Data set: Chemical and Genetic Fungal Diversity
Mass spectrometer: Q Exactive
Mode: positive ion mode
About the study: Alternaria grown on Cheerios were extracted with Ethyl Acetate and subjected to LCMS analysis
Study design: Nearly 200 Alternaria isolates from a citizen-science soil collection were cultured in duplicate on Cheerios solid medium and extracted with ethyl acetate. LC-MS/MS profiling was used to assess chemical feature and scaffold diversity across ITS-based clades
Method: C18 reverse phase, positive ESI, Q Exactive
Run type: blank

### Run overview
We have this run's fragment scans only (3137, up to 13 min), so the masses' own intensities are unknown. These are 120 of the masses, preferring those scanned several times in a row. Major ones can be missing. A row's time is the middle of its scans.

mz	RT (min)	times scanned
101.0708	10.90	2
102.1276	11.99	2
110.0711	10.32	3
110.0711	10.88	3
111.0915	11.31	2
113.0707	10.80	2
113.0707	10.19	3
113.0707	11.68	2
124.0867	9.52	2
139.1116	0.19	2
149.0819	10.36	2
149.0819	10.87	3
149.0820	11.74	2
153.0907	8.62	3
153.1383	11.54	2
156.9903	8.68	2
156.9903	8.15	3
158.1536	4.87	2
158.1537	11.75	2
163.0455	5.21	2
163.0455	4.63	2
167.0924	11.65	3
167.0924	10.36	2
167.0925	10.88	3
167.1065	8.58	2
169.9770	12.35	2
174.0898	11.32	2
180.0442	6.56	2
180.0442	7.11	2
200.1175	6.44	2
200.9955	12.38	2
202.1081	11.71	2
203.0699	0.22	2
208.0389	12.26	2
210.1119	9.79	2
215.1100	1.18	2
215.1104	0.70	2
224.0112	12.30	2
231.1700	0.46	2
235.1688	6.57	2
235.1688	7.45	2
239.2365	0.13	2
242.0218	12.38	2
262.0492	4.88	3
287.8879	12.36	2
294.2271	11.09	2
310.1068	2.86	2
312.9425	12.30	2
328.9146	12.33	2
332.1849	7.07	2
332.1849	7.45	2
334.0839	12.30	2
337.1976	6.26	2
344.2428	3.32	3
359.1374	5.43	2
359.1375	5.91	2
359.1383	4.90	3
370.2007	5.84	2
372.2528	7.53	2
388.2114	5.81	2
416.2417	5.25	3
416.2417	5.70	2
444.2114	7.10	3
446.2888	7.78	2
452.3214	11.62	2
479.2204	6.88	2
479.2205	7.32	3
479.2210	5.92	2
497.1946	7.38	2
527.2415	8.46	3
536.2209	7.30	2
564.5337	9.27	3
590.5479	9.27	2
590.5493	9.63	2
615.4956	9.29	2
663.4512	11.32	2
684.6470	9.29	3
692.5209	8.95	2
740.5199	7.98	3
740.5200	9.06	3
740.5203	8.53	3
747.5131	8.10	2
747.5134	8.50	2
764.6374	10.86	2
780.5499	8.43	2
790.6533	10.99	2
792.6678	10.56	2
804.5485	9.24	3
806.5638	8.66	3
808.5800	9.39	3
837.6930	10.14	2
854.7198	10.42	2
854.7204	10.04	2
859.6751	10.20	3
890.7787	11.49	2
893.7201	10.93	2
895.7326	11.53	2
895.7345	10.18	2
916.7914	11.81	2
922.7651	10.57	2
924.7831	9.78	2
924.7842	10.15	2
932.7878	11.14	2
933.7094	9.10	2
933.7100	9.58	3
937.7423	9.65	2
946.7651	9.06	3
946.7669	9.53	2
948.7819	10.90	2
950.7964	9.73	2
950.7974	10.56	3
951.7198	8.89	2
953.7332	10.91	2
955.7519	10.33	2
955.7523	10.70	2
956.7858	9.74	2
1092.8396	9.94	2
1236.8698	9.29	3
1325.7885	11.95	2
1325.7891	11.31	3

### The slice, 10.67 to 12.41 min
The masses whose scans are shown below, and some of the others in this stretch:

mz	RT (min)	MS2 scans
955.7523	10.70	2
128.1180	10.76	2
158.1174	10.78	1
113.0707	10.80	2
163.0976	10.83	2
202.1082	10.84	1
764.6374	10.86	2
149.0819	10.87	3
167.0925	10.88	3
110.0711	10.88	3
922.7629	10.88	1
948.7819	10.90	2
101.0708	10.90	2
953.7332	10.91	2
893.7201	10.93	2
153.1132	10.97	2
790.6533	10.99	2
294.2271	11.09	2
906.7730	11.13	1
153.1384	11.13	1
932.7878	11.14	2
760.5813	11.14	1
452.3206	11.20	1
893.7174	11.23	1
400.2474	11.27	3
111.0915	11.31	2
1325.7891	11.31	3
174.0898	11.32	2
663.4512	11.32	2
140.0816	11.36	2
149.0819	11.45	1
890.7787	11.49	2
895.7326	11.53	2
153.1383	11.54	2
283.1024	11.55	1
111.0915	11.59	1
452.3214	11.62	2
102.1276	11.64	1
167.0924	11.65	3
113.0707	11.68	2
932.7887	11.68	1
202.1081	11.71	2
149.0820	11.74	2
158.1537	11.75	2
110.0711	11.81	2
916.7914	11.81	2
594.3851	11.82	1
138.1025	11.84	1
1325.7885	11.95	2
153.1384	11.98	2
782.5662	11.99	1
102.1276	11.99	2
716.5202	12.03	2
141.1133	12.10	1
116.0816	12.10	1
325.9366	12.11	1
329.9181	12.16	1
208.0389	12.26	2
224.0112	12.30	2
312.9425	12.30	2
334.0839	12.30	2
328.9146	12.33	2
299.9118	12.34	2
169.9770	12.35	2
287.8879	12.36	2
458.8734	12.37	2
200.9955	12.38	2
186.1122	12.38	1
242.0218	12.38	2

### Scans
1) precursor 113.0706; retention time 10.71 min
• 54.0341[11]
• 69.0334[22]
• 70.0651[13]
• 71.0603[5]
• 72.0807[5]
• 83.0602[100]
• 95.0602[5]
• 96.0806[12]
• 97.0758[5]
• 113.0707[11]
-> Ion C5H9N2O+, likely [M+H]+ of C5H8N2O; structure open.
Annotated peaks:
- 54.0341 C3H4N+ (loss of C2H5NO)
- 69.0334 C4H5O+ (loss of CH4N2)
- 70.0651 C4H8N+ (loss of HNCO)
- 71.0603 C3H7N2+ (loss of C2H2O)
- 83.0602 C4H7N2+ (loss of CH2O)
- 95.0602 C5H7N2+ (loss of H2O)
- 113.0707 C5H9N2O+ (precursor)
Ranked candidates for C5H8N2O [M+H]+:
- 28% 2H-pyrimidin-1-ylmethanol, OCN1C=CC=NC1
- 72% other

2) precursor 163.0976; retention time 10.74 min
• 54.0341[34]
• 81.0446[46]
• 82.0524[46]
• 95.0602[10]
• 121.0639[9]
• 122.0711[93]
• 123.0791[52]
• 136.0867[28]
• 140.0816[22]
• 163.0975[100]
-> The ion is C8H11N4+.
Annotated peaks:
- 54.0341 C3H4N+
- 81.0446 C4H5N2+ (loss of C4H6N2)
- 95.0602 C5H7N2+ (loss of C3H4N2)
- 122.0711 C6H8N3+ (loss of C2H3N)
- 123.0791 C6H9N3+•
- 136.0867 C7H10N3+ (loss of HCN)
- 163.0975 C8H11N4+ (precursor)

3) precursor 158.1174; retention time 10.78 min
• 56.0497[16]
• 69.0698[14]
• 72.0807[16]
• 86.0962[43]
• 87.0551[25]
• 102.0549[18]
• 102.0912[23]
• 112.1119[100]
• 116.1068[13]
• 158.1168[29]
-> Ion C8H16NO2+, likely [M+H]+ of C8H15NO2; structure open.
Annotated peaks:
- 56.0497 C3H6N+
- 69.0698 C5H9+ (loss of C3H7NO2)
- 72.0807 C4H10N+ (loss of C4H6O2)
- 86.0962 C5H12N+ (loss of C3H4O2)
- 102.0549 C4H8NO2+ (loss of C4H8)
- 102.0912 C5H12NO+ (loss of C3H4O)
- 112.1119 C7H14N+ (loss of CH2O2)
- 116.1068 C6H14NO+ (loss of C2H2O)
- 158.1168 C8H16NO2+ (precursor)
Ranked candidates for C8H15NO2 [M+H]+:
- 12% 2-(ethenylamino)-4-methylpentanoic acid, C=CNC(CC(C)C)C(=O)O
- 4% 2-methyl-4-(2-methylpropyl)-1,3-oxazolidin-5-one, CC(C)CC1NC(C)OC1=O
- 84% other

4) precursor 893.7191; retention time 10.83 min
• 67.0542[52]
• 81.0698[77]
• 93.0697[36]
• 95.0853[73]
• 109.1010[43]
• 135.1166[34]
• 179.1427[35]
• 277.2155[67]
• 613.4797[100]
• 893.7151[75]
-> Tentative composition C55H98NaO7+.
Annotated peaks:
- 67.0542 C5H7+
- 81.0698 C6H9+
- 93.0697 C7H9+
- 95.0853 C7H11+
- 109.1010 C8H13+
- 135.1166 C10H15+
- 179.1427 C12H19O+
- 277.2155 C18H29O2+
- 893.7151 C55H98NaO7+ (precursor)

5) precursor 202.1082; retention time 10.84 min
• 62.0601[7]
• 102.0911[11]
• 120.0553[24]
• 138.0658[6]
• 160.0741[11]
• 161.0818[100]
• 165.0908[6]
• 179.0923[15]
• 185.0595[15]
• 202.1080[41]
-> The ion is C10H12N5+.
Annotated peaks:
- 120.0553 C6H6N3+ (loss of C4H6N2)
- 160.0741 C8H8N4+•
- 161.0818 C8H9N4+ (loss of C2H3N)
- 202.1080 C10H12N5+ (precursor)

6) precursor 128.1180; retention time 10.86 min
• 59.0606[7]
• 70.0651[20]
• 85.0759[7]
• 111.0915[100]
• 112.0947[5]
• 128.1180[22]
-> The ion is C6H14N3+.
Annotated peaks:
- 59.0606 C2H7N2+ (loss of C4H7N)
- 70.0651 C4H8N+ (loss of C2H6N2)
- 85.0759 C4H9N2+ (loss of C2H5N)
- 111.0915 C6H11N2+ (loss of NH3)
- 128.1180 C6H14N3+ (precursor)
Ranked candidates for C6H13N3 [M+H]+:
- 10% 2-(2-methyl-4,5-dihydroimidazol-1-yl)ethanamine, CC1=NCCN1CCN
- 90% other

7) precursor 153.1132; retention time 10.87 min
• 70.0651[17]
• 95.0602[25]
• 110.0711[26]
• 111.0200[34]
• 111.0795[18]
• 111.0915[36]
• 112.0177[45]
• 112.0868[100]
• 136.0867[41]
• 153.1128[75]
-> The ion is C7H13N4+.
Annotated peaks:
- 70.0651 C4H8N+ (loss of C3H5N3)
- 95.0602 C5H7N2+ (loss of C2H6N2)
- 110.0711 C5H8N3+ (loss of C2H5N)
- 111.0915 C6H11N2+ (loss of CH2N2)
- 112.0868 C5H10N3+ (loss of C2H3N)
- 136.0867 C7H10N3+ (loss of NH3)
- 153.1128 C7H13N4+ (precursor)

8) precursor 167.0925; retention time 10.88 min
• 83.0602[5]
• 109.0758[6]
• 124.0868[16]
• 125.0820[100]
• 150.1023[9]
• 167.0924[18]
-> Ion C7H11N4O+, likely [M+H]+ of C7H10N4O; structure open. Likely class: Organonitrogen compounds.
Annotated peaks:
- 83.0602 C4H7N2+ (loss of C3H4N2O)
- 109.0758 C6H9N2+ (loss of CH2N2O)
- 124.0868 C6H10N3+ (loss of HNCO)
- 125.0820 C5H9N4+ (loss of C2H2O)
- 167.0924 C7H11N4O+ (precursor)
Ranked candidates for C7H10N4O [M+H]+:
- 6% CC(=O)Nc1nc(C)nc(C)n1 (in silico)
- 5% CC(=O)Nc1nnc(C)c(C)n1 (in silico)
- 4% N-[6-(methylamino)pyrimidin-4-yl]acetamide, CNc1cc(NC(C)=O)ncn1
- 85% other

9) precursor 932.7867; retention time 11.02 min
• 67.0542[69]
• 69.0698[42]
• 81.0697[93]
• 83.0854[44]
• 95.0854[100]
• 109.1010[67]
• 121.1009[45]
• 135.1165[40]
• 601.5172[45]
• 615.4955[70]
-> Tentative composition C57H106NO8+.
Annotated peaks:
- 67.0542 C5H7+
- 69.0698 C5H9+
- 81.0697 C6H9+
- 83.0854 C6H11+
- 95.0854 C7H11+
- 109.1010 C8H13+
- 121.1009 C9H13+
- 135.1165 C10H15+
- 601.5172 C39H69O4+
- 615.4955 C39H67O5+

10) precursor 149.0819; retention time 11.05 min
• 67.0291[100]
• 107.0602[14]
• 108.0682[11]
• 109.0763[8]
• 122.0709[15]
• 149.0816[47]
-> The ion is C7H9N4+.
Annotated peaks:
- 67.0291 C3H3N2+ (loss of C4H6N2)
- 107.0602 C6H7N2+ (loss of CH2N2)
- 108.0682 C6H8N2+•
- 109.0763 C6H9N2+ (loss of CN2)
- 122.0709 C6H8N3+ (loss of HCN)
- 149.0816 C7H9N4+ (precursor)

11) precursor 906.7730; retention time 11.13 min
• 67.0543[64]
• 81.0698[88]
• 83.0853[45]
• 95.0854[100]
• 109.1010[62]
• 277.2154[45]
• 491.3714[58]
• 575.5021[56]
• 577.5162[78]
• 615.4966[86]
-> Tentative composition C55H104NO8+.
Annotated peaks:
- 67.0543 C5H7+
- 81.0698 C6H9+
- 83.0853 C6H11+
- 95.0854 C7H11+
- 109.1010 C8H13+
- 277.2154 C18H29O2+
- 491.3714 C30H51O5+
- 575.5021 C37H67O4+
- 577.5162 C37H69O4+

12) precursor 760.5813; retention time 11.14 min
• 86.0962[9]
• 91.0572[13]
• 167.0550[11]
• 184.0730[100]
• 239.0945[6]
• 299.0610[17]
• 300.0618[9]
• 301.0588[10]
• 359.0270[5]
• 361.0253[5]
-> Lipid: PC 34:1 (C42H82NO8P, [M+H]+).
Annotated peaks:
- 86.0962 C5H12N+
- 184.0730 C5H15NO4P+

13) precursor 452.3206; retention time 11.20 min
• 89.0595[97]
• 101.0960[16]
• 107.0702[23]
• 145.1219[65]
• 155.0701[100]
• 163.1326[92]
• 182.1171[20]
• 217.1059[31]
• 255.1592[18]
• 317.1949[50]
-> The ion is C22H46NO8+.
Annotated peaks:
- 89.0595 C4H9O2+
- 101.0960 C6H13O+
- 107.0702 C4H11O3+
- 145.1219 C8H17O2+
- 155.0701 C8H11O3+
- 163.1326 C8H19O3+
- 182.1171 C10H16NO2+
- 217.1059 C10H17O5+

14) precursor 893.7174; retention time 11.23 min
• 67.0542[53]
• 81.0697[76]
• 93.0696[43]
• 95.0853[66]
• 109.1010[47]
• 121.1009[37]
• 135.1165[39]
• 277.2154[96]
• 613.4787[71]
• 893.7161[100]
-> Tentative composition C55H98NaO7+.
Annotated peaks:
- 67.0542 C5H7+
- 81.0697 C6H9+
- 93.0696 C7H9+
- 95.0853 C7H11+
- 109.1010 C8H13+
- 121.1009 C9H13+
- 135.1165 C10H15+
- 277.2154 C18H29O2+
- 613.4787 C37H66NaO5+
- 893.7161 C55H98NaO7+ (precursor)

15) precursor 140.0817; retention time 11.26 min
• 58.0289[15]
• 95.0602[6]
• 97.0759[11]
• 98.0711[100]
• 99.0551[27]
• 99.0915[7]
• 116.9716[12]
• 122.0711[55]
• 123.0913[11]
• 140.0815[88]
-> The ion is C6H10N3O+.
Annotated peaks:
- 58.0289 C2H4NO+ (loss of C4H6N2)
- 95.0602 C5H7N2+ (loss of CH3NO)
- 97.0759 C5H9N2+ (loss of HNCO)
- 98.0711 C4H8N3+ (loss of C2H2O)
- 99.0551 C4H7N2O+ (loss of C2H3N)
- 122.0711 C6H8N3+ (loss of H2O)
- 140.0815 C6H10N3O+ (precursor)

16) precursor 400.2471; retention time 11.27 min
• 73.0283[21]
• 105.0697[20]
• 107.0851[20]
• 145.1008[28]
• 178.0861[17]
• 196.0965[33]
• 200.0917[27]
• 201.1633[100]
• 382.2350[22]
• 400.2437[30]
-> Ion C24H34NO4+, likely [M+H]+ of C24H33NO4; structure open.
Annotated peaks:
- 73.0283 C3H5O2+
- 105.0697 C8H9+
- 107.0851 C8H11+
- 145.1008 C11H13+
- 178.0861 C10H12NO2+
- 196.0965 C10H14NO3+
- 200.0917 C9H14NO4+
- 201.1633 C15H21+
- 400.2437 C24H34NO4+ (precursor)

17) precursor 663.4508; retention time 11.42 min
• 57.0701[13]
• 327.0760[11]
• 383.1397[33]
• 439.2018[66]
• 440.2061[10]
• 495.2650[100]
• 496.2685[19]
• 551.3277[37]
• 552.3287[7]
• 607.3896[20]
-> Putatively Tris(2,4-di-tert-butylphenyl)phosphate (C42H63O4P, [M+H]+): O=P(Oc1ccc(C(C)(C)C)cc1C(C)(C)C)(Oc1ccc(C(C)(C)C)cc1C(C)(C)C)Oc1ccc(C(C)(C)C)cc1C(C)(C)C. Compound class: Organic acids and derivatives > Organic phosphoric acids and derivatives.
Annotated peaks:
- 383.1397 C22H24O4P+
- 439.2018 C26H32O4P+
- 495.2650 C30H40O4P+
- 551.3277 C34H48O4P+
- 607.3896 C38H56O4P+ (loss of C4H8)

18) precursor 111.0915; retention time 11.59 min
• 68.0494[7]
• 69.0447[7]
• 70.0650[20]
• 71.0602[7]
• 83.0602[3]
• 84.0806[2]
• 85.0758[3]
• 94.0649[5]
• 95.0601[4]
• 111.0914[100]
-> The ion is C6H11N2+.
Annotated peaks:
- 68.0494 C4H6N+ (loss of C2H5N)
- 69.0447 C3H5N2+ (loss of C3H6)
- 70.0650 C4H8N+ (loss of C2H3N)
- 71.0602 C3H7N2+ (loss of C3H4)
- 83.0602 C4H7N2+ (loss of C2H4)
- 84.0806 C5H10N+ (loss of HCN)
- 85.0758 C4H9N2+ (loss of C2H2)
- 94.0649 C6H8N+ (loss of NH3)
- 95.0601 C5H7N2+ (loss of CH4)
- 111.0914 C6H11N2+ (precursor)

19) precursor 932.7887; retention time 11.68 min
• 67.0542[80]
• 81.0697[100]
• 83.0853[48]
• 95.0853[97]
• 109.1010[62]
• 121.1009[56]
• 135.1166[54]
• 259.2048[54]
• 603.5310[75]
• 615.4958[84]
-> Tentative composition C57H106NO8+.
Annotated peaks:
- 67.0542 C5H7+
- 81.0697 C6H9+
- 83.0853 C6H11+
- 95.0853 C7H11+
- 109.1010 C8H13+
- 121.1009 C9H13+
- 135.1166 C10H15+
- 259.2048 C18H27O+
- 615.4958 C39H67O5+

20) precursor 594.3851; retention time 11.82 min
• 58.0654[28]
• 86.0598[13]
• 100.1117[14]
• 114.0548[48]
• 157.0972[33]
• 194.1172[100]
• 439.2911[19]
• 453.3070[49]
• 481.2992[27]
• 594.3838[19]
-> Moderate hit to Destruxin B, CCC(C)C1NC(=O)C2CCCN2C(=O)C(CC(C)C)OC(=O)CCNC(=O)C(C)N(C)C(=O)C(C(C)C)N(C)C1=O; C30H51N5O7 as [M+H]+. The formula is firmer than the structure. Belongs to Peptidomimetics.
Annotated peaks:
- 58.0654 C3H8N+
- 86.0598 C4H8NO+
- 114.0548 C5H8NO2+
- 157.0972 C7H13N2O2+
- 194.1172 C11H16NO2+
- 453.3070 C23H41N4O5+
- 594.3838 C30H52N5O7+ (precursor)

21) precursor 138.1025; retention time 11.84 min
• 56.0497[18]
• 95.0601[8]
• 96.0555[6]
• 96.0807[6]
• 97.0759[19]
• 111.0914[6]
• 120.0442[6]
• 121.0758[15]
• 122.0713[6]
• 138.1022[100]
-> The ion is C7H12N3+.
Annotated peaks:
- 56.0497 C3H6N+ (loss of C4H6N2)
- 95.0601 C5H7N2+ (loss of C2H5N)
- 96.0555 C4H6N3+ (loss of C3H6)
- 96.0807 C6H10N+ (loss of CH2N2)
- 97.0759 C5H9N2+ (loss of C2H3N)
- 111.0914 C6H11N2+ (loss of HCN)
- 121.0758 C7H9N2+ (loss of NH3)
- 122.0713 C6H8N3+ (loss of CH4)
- 138.1022 C7H12N3+ (precursor)

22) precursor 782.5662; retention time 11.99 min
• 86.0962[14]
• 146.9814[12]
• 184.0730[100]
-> The ion is C42H82NNaO8P+. Likely class: Glycerophospholipids.
Annotated peaks:
- 86.0962 C5H12N+
- 146.9814 C2H5NaO4P+

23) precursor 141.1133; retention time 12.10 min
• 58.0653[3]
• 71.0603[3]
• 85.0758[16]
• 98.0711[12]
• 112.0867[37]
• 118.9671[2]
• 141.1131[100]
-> Putatively Methenamine (C6H12N4, [M+H]+): C1N2CN3CN1CN(C2)C3. (Organoheterocyclic compounds > Triazinanes).
Annotated peaks:
- 58.0653 C3H8N+ (loss of C3H5N3)
- 71.0603 C3H7N2+ (loss of C3H6N2)
- 85.0758 C4H9N2+ (loss of C2H4N2)
- 98.0711 C4H8N3+ (loss of C2H5N)
- 112.0867 C5H10N3+ (loss of CH3N)
- 141.1131 C6H13N4+ (precursor)

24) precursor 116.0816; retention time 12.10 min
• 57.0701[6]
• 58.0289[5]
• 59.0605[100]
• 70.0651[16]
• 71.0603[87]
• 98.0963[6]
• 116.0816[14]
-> Ion C4H10N3O+, likely [M+H]+ of C4H9N3O; structure open.
Annotated peaks:
- 58.0289 C2H4NO+ (loss of C2H6N2)
- 59.0605 C2H7N2+ (loss of C2H3NO)
- 71.0603 C3H7N2+ (loss of CH3NO)
- 116.0816 C4H10N3O+ (precursor)
Ranked candidates for C4H9N3O [M+H]+:
- 13% 5-amino-1,3-diazinan-4-one, NC1CNCNC1=O
- 87% other

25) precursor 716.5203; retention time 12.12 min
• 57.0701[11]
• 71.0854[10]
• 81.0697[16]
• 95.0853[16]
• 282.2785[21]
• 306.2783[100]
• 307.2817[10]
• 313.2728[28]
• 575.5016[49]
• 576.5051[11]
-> Fragments are those of a phosphatidylethanolamine. Mass fits PE 34:2, C39H74NO8P, as [M+H]+.
Annotated peaks:
- 57.0701 C4H9+
- 71.0854 C5H11+
- 81.0697 C6H9+
- 95.0853 C7H11+
- 282.2785 C18H36NO+
- 306.2783 C20H36NO+
- 313.2728 C19H37O3+
- 575.5016 C37H67O4+

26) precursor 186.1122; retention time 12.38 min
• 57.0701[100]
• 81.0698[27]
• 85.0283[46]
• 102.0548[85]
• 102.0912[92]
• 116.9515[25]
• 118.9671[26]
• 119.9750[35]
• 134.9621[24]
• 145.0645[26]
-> Ion C9H16NO3+, likely [M+H]+ of C9H15NO3; structure open.
Annotated peaks:
- 57.0701 C4H9+
- 81.0698 C6H9+
- 85.0283 C4H5O2+
- 102.0548 C4H8NO2+ (loss of C5H8O)
- 102.0912 C5H12NO+ (loss of C4H4O2)
Ranked candidates for C9H15NO3 [M+H]+:
- 4% 2-methyl-N-(3-oxobutanoyl)butanamide, CCC(C)C(=O)NC(=O)CC(C)=O
- 3% N-(3-oxobutanoyl)pentanamide, CCCCC(=O)NC(=O)CC(C)=O
- 3% CC(=O)CC(=O)NC(=O)CC(C)C (in silico)
- 90% other

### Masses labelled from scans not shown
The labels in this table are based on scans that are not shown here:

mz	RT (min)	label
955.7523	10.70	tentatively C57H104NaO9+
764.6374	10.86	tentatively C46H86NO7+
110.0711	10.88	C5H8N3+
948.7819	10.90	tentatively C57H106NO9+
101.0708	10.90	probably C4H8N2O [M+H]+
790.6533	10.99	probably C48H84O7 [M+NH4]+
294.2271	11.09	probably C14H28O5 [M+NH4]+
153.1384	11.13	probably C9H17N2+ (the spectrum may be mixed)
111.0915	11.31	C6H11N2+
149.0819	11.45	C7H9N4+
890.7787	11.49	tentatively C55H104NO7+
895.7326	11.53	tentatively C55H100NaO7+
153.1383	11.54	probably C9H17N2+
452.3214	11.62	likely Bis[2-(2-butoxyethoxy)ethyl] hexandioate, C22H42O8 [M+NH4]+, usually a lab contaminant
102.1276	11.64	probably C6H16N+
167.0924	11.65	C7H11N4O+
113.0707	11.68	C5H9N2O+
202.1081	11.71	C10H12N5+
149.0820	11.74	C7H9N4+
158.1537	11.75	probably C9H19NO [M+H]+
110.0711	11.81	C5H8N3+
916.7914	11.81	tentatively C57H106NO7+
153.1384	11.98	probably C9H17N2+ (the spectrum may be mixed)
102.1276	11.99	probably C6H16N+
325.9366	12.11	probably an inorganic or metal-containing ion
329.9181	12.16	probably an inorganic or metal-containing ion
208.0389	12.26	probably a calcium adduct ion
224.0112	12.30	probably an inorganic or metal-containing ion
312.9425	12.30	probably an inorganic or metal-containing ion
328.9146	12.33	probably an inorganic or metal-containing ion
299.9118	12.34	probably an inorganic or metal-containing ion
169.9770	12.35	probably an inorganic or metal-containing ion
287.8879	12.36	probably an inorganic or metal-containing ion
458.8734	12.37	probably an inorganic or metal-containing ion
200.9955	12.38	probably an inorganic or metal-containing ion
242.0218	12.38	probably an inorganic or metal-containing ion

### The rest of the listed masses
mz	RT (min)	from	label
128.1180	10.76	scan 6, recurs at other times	C6H14N3+ (perhaps background, or a peak's tail)
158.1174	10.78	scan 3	probably C8H15NO2 [M+H]+
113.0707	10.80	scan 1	probably C5H8N2O [M+H]+
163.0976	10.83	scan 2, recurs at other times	C8H11N4+ (perhaps background, or a peak's tail)
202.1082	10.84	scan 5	C10H12N5+
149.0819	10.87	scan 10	C7H9N4+
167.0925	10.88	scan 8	probably C7H10N4O [M+H]+
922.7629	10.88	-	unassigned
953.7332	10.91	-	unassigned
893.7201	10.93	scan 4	tentatively C55H98NaO7+
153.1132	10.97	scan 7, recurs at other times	C7H13N4+ (perhaps background, or a peak's tail)
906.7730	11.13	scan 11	tentatively C55H104NO8+
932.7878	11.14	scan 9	tentatively C57H106NO8+
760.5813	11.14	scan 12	PC 34:1, C42H82NO8P [M+H]+
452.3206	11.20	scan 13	C22H46NO8+
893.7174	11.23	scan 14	tentatively C55H98NaO7+
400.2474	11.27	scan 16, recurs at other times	probably C24H33NO4 [M+H]+ (perhaps background, or a peak's tail)
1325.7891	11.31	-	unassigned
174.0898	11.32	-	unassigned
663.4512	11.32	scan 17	putatively Tris(2,4-di-tert-butylphenyl)phosphate, C42H63O4P [M+H]+, usually a lab contaminant
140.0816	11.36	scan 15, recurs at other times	C6H10N3O+ (perhaps background, or a peak's tail)
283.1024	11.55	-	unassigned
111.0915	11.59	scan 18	C6H11N2+
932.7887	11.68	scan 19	tentatively C57H106NO8+
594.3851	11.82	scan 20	tentatively Destruxin B or an isomer, C30H51N5O7 [M+H]+
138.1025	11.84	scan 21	C7H12N3+
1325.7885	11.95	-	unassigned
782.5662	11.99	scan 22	C42H82NNaO8P+
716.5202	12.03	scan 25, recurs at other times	PE 34:2, C39H74NO8P [M+H]+ (perhaps background, or a peak's tail)
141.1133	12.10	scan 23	putatively Methenamine, C6H12N4 [M+H]+, usually a lab contaminant
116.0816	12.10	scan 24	probably C4H9N3O [M+H]+
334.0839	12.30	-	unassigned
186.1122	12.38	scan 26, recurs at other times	probably C9H15NO3 [M+H]+ (perhaps background, or a peak's tail)